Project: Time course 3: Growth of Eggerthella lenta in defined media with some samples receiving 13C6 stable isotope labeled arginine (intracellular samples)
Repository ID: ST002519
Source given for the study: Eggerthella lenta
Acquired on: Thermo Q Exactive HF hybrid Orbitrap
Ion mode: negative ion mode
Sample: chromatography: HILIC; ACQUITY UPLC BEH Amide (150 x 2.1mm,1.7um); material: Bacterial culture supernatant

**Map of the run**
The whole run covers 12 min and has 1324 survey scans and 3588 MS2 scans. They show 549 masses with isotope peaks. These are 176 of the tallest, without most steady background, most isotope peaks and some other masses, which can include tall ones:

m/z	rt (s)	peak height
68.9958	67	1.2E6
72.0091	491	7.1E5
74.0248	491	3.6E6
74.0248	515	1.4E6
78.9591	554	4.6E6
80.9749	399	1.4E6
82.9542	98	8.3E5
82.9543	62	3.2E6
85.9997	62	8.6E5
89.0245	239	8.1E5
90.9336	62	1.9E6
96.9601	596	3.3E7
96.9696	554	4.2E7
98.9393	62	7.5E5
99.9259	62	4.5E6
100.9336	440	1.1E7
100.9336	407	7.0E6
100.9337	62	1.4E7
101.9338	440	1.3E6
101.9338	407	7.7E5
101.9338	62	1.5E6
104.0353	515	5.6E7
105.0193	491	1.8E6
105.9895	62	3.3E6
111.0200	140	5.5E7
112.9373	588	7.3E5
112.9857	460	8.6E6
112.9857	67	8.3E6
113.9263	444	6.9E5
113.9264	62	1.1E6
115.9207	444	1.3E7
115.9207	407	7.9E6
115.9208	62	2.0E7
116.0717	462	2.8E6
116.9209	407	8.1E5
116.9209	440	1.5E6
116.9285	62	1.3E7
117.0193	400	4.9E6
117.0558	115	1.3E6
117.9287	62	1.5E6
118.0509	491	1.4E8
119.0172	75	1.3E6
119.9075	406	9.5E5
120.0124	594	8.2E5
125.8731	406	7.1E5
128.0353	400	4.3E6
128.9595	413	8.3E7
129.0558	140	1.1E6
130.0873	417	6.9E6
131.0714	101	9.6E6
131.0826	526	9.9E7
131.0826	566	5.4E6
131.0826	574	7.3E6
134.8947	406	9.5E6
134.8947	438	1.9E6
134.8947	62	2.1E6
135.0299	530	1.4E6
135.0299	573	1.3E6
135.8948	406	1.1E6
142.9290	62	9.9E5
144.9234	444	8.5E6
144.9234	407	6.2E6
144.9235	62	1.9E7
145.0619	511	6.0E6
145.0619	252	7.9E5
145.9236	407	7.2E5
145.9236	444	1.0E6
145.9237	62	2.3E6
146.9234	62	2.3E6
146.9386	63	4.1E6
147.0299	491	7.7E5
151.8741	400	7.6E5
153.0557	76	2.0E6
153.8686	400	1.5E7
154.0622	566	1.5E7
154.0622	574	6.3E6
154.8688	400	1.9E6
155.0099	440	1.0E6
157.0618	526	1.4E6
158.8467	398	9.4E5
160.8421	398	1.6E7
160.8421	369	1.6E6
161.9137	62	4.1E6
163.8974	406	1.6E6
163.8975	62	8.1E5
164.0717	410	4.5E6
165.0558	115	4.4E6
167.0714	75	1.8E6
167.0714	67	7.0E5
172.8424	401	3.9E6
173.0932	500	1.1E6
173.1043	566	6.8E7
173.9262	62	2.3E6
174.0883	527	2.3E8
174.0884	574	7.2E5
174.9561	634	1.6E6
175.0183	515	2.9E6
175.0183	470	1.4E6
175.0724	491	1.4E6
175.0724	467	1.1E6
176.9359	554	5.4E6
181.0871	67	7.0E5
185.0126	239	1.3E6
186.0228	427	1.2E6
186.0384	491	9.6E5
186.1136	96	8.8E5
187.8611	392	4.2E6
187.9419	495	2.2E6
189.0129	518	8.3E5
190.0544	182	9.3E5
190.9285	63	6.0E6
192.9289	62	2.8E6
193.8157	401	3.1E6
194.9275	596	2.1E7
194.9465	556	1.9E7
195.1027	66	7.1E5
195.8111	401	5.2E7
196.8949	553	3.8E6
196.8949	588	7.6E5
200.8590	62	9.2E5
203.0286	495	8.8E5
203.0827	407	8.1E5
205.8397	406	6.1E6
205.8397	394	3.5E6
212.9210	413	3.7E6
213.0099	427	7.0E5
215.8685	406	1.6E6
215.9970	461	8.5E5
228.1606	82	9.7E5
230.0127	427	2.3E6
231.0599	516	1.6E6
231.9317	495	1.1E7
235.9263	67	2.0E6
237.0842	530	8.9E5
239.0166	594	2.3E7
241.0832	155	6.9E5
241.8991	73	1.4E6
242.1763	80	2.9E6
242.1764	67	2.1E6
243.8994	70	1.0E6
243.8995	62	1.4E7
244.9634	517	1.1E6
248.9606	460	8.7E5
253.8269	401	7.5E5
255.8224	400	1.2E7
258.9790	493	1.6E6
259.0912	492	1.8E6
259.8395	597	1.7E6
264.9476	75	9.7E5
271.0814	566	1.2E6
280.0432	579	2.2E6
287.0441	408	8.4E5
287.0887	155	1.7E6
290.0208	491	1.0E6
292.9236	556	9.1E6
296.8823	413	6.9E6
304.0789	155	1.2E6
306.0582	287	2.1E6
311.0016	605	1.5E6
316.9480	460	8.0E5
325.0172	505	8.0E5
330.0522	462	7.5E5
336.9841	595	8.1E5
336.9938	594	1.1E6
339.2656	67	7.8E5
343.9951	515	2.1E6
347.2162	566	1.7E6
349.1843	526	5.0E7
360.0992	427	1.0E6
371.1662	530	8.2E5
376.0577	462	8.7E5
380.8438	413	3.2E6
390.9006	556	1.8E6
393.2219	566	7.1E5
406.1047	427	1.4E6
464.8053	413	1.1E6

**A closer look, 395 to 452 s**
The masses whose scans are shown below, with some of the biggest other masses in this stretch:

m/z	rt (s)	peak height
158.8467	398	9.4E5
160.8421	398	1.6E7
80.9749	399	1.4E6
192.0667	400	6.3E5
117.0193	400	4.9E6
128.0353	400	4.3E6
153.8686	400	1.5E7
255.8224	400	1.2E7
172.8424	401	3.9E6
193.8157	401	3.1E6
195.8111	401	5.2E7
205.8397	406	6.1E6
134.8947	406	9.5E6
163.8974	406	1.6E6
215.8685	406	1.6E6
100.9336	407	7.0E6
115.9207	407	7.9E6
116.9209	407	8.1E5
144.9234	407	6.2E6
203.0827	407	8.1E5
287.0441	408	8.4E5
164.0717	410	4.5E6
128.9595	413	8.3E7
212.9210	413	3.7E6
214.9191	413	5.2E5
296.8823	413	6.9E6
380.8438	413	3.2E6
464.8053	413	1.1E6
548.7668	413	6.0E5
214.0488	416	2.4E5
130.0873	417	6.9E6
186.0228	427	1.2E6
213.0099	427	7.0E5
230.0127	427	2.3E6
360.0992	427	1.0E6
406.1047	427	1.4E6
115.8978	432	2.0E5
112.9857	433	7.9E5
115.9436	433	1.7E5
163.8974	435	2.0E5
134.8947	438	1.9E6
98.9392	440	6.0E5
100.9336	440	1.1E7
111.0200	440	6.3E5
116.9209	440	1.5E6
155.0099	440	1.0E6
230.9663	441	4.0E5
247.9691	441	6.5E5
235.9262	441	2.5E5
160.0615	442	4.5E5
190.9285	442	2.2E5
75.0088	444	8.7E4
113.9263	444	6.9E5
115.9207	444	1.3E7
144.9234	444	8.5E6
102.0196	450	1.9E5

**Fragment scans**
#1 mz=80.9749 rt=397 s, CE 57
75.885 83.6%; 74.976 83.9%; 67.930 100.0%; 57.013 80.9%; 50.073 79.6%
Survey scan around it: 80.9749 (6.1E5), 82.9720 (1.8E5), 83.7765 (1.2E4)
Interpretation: Likely inorganic or metal-containing ion.

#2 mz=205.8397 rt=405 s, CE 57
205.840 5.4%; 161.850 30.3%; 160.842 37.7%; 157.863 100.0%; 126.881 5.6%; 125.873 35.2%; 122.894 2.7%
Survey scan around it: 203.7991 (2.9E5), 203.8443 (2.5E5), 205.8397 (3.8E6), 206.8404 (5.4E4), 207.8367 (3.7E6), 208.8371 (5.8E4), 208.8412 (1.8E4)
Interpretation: Likely inorganic or metal-containing ion.

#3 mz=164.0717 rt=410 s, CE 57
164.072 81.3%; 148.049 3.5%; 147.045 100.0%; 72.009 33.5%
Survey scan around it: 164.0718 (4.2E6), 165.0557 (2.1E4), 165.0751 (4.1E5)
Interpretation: Fragment formulas: 147.045 C9H7O2-, 72.009 C2H2NO2-. Best structure, with high confidence: Phenylalanine, NC(Cc1ccccc1)C(=O)O (C9H11NO2, [M-H]-).
Structure candidates for C9H11NO2 [M-H]-, most likely first: Phenylalanine, NC(Cc1ccccc1)C(=O)O (97%); none of these (3%)

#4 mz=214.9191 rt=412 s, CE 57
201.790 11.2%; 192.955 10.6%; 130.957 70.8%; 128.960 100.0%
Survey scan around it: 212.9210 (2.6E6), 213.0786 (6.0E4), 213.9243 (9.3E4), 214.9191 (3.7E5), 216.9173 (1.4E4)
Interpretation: Likely inorganic or metal-containing ion.

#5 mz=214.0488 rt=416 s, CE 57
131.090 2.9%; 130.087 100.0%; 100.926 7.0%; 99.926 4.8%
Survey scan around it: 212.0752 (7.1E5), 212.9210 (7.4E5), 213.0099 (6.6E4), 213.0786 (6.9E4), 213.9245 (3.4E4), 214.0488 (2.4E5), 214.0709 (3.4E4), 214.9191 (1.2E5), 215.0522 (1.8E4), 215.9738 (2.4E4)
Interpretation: Ion formula C10H9NNaO3-; adduct and structure open. This ion alone may not settle the call. Much of the strong signal is not assigned to this ion.

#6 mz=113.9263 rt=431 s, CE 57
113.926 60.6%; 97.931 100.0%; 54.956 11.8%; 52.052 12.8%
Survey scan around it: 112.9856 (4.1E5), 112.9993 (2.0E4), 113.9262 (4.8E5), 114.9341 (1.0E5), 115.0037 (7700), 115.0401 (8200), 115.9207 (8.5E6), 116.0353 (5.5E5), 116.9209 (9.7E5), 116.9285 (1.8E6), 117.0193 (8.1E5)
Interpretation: Likely inorganic or metal-containing ion.

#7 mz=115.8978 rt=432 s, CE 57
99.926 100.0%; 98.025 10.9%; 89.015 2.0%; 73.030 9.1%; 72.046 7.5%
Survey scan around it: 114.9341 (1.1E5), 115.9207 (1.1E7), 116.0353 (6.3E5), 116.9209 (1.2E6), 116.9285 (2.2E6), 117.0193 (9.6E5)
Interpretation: No annotation. The spectrum may be mixed.

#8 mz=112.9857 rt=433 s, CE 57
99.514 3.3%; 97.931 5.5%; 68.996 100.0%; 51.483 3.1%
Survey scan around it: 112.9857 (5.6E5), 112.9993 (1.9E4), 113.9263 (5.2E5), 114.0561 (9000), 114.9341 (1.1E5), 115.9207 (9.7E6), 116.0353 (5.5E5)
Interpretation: Likely Trifluoroacetic acid, O=C(O)C(F)(F)F (C2HF3O2, [M-H]-).
Structure candidates for C2HF3O2 [M-H]-, most likely first: Trifluoroacetic acid, O=C(O)C(F)(F)F (82%); none of these (18%)

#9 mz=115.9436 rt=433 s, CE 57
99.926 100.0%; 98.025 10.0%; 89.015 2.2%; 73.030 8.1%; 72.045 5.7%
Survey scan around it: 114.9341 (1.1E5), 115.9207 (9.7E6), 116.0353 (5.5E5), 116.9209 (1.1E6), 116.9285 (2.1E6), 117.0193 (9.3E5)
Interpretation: No annotation. The spectrum may be mixed.

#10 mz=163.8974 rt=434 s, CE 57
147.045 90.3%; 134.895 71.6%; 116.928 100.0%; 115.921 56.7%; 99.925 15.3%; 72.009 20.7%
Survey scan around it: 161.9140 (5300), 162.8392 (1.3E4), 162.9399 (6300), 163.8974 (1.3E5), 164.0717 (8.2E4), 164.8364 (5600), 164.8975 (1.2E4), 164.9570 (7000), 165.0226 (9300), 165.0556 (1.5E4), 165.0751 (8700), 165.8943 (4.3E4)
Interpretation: Likely inorganic or metal-containing ion.

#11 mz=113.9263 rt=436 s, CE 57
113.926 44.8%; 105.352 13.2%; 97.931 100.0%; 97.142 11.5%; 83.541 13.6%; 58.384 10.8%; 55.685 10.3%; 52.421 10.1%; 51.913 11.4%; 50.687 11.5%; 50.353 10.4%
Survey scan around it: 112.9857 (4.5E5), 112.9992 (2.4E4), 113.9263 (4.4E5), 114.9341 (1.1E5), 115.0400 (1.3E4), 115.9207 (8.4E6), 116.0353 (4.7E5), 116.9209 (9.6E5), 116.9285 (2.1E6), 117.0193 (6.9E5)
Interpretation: Likely inorganic or metal-containing ion. A better scan would help confirm this.

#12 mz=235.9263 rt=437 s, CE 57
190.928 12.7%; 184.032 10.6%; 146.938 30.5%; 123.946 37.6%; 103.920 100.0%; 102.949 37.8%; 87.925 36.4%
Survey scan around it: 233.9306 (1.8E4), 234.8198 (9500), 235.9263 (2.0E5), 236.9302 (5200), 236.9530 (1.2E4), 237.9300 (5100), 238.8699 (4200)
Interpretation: Likely inorganic or metal-containing ion.

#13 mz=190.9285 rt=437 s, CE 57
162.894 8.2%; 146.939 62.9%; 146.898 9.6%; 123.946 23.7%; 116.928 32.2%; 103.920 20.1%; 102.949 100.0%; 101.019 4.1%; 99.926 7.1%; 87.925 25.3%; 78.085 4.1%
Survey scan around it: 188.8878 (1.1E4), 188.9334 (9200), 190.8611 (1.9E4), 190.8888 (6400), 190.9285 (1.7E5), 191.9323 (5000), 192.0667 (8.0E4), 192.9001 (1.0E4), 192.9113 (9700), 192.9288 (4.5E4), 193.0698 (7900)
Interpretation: Likely inorganic or metal-containing ion.

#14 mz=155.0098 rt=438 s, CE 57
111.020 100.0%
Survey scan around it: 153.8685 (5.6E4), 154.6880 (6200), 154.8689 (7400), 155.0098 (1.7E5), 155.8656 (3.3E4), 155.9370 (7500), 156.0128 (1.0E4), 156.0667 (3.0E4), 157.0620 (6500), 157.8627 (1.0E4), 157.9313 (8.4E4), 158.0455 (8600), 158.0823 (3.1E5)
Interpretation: Likely formula C5H4N2O4 ([M-H]-, ion C5H3N2O4-).
Structure candidates for C5H4N2O4 [M-H]-, most likely first: Orotic acid, O=C(O)c1cc(O)nc(O)n1 (16%); 1H-pyrazole-3,5-dicarboxylic acid, O=C(O)c1cc(C(=O)O)[nH]n1 (6%); none of these (78%)

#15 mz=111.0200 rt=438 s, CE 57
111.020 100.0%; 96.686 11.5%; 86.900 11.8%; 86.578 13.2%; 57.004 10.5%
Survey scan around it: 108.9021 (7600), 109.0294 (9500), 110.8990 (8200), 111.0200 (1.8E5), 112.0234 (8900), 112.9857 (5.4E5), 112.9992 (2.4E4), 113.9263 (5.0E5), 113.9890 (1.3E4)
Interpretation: Elutes with scan 14, whose fragments include this mass, so it may be a piece broken off in the ion source. Without that clue: Ion formula C4H3N2O2-; adduct and structure open. Possibly formed in the source.

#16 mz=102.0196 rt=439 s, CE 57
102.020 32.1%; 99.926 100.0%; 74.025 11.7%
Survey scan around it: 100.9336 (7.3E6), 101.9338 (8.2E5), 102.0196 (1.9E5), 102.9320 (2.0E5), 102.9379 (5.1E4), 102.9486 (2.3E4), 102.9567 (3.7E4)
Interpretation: Likely formula C3H5NO3 ([M-H]-, ion C3H4NO3-). The spectrum may be mixed.

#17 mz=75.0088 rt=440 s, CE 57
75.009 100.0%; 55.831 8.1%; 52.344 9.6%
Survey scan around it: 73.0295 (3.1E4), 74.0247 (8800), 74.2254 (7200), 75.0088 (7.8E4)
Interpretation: Ion formula C2H3O3-; adduct and structure open. Possibly formed in the source.

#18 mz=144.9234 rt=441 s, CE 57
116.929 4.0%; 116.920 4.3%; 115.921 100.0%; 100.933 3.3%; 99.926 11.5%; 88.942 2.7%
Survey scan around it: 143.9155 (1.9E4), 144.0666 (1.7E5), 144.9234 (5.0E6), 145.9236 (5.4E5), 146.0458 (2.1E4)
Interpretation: Likely inorganic or metal-containing ion.

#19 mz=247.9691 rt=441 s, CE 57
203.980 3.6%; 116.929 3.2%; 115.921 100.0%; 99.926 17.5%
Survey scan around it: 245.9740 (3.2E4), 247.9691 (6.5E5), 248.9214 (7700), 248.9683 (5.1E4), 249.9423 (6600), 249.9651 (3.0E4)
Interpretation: Likely inorganic or metal-containing ion.

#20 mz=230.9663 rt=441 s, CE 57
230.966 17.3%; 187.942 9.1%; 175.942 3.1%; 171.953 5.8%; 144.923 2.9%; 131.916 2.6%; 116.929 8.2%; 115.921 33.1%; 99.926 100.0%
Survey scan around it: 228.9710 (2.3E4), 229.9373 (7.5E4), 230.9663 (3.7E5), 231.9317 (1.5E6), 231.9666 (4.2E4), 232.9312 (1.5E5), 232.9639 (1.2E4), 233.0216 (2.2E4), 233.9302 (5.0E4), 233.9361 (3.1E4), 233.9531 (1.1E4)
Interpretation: Likely inorganic or metal-containing ion.

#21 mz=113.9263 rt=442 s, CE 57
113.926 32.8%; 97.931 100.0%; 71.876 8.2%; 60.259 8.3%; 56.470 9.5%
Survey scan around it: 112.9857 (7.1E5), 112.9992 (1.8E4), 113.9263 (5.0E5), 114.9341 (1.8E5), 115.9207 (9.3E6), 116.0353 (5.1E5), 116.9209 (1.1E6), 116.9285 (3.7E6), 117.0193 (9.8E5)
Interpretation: Likely inorganic or metal-containing ion. A better scan would help confirm this.

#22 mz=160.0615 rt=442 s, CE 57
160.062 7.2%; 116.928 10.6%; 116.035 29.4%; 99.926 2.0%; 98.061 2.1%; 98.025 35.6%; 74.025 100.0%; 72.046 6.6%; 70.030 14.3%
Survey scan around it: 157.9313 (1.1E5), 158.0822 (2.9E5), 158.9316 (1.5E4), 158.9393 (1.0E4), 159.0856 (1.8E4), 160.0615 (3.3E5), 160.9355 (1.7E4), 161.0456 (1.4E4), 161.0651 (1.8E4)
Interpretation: Diagnostic: 74.025 glycinate. [M-H]- of C6H11NO4; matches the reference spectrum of CC(=O)NC(C(=O)O)C(C)O. Isomers are not excluded.

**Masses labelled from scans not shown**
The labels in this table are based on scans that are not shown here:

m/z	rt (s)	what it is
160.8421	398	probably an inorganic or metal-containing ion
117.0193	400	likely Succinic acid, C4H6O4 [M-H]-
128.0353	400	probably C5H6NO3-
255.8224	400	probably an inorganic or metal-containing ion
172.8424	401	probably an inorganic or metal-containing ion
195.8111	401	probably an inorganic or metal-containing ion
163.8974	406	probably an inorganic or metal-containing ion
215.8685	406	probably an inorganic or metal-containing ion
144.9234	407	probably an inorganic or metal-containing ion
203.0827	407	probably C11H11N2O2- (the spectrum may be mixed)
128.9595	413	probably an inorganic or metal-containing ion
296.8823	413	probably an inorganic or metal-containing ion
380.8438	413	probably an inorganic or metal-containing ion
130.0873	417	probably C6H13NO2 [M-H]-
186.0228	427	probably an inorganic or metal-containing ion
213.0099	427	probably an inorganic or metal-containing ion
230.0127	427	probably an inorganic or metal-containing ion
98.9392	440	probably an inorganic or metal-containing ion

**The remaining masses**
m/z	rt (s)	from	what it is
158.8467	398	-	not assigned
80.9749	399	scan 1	probably an inorganic or metal-containing ion
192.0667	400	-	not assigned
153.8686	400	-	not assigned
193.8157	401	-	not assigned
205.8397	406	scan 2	probably an inorganic or metal-containing ion
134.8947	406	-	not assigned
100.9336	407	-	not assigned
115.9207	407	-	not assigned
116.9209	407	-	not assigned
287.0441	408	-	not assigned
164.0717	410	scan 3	Phenylalanine, C9H11NO2 [M-H]-
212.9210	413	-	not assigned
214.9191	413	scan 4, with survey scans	probably an isotope peak of 212.9210
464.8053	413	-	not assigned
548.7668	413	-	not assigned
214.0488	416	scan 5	probably C10H9NNaO3- (the spectrum may be mixed)
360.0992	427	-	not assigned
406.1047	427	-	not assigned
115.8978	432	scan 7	not assigned
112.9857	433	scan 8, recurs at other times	likely Trifluoroacetic acid, C2HF3O2 [M-H]-, usually a lab contaminant (perhaps background, or a peak's tail)
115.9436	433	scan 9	not assigned
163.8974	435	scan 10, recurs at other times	probably an inorganic or metal-containing ion (perhaps background, or a peak's tail)
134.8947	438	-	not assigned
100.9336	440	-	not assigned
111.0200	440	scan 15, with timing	C4H3N2O2-, probably an in-source fragment of the molecule that gives 155.0099 (C5H4N2O4)
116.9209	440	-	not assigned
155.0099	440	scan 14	probably C5H4N2O4 [M-H]-
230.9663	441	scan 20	probably an inorganic or metal-containing ion
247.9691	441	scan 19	probably an inorganic or metal-containing ion
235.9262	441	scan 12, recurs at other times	probably an inorganic or metal-containing ion (perhaps background, or a peak's tail)
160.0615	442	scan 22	putatively CC(=O)NC(C(=O)O)C(C)O, C6H11NO4 [M-H]-
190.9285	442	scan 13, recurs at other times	probably an inorganic or metal-containing ion (perhaps background, or a peak's tail)
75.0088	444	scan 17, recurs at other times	probably C2H3O3- (perhaps background, or a peak's tail)
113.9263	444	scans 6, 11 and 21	probably an inorganic or metal-containing ion
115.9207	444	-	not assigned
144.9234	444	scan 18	probably an inorganic or metal-containing ion
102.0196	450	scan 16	probably C3H5NO3 [M-H]- (the spectrum may be mixed)

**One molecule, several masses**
- At 440 s, 2 masses probably come from one molecule, C5H4N2O4: 155.0099 [M-H]- and 111.0200 fragment.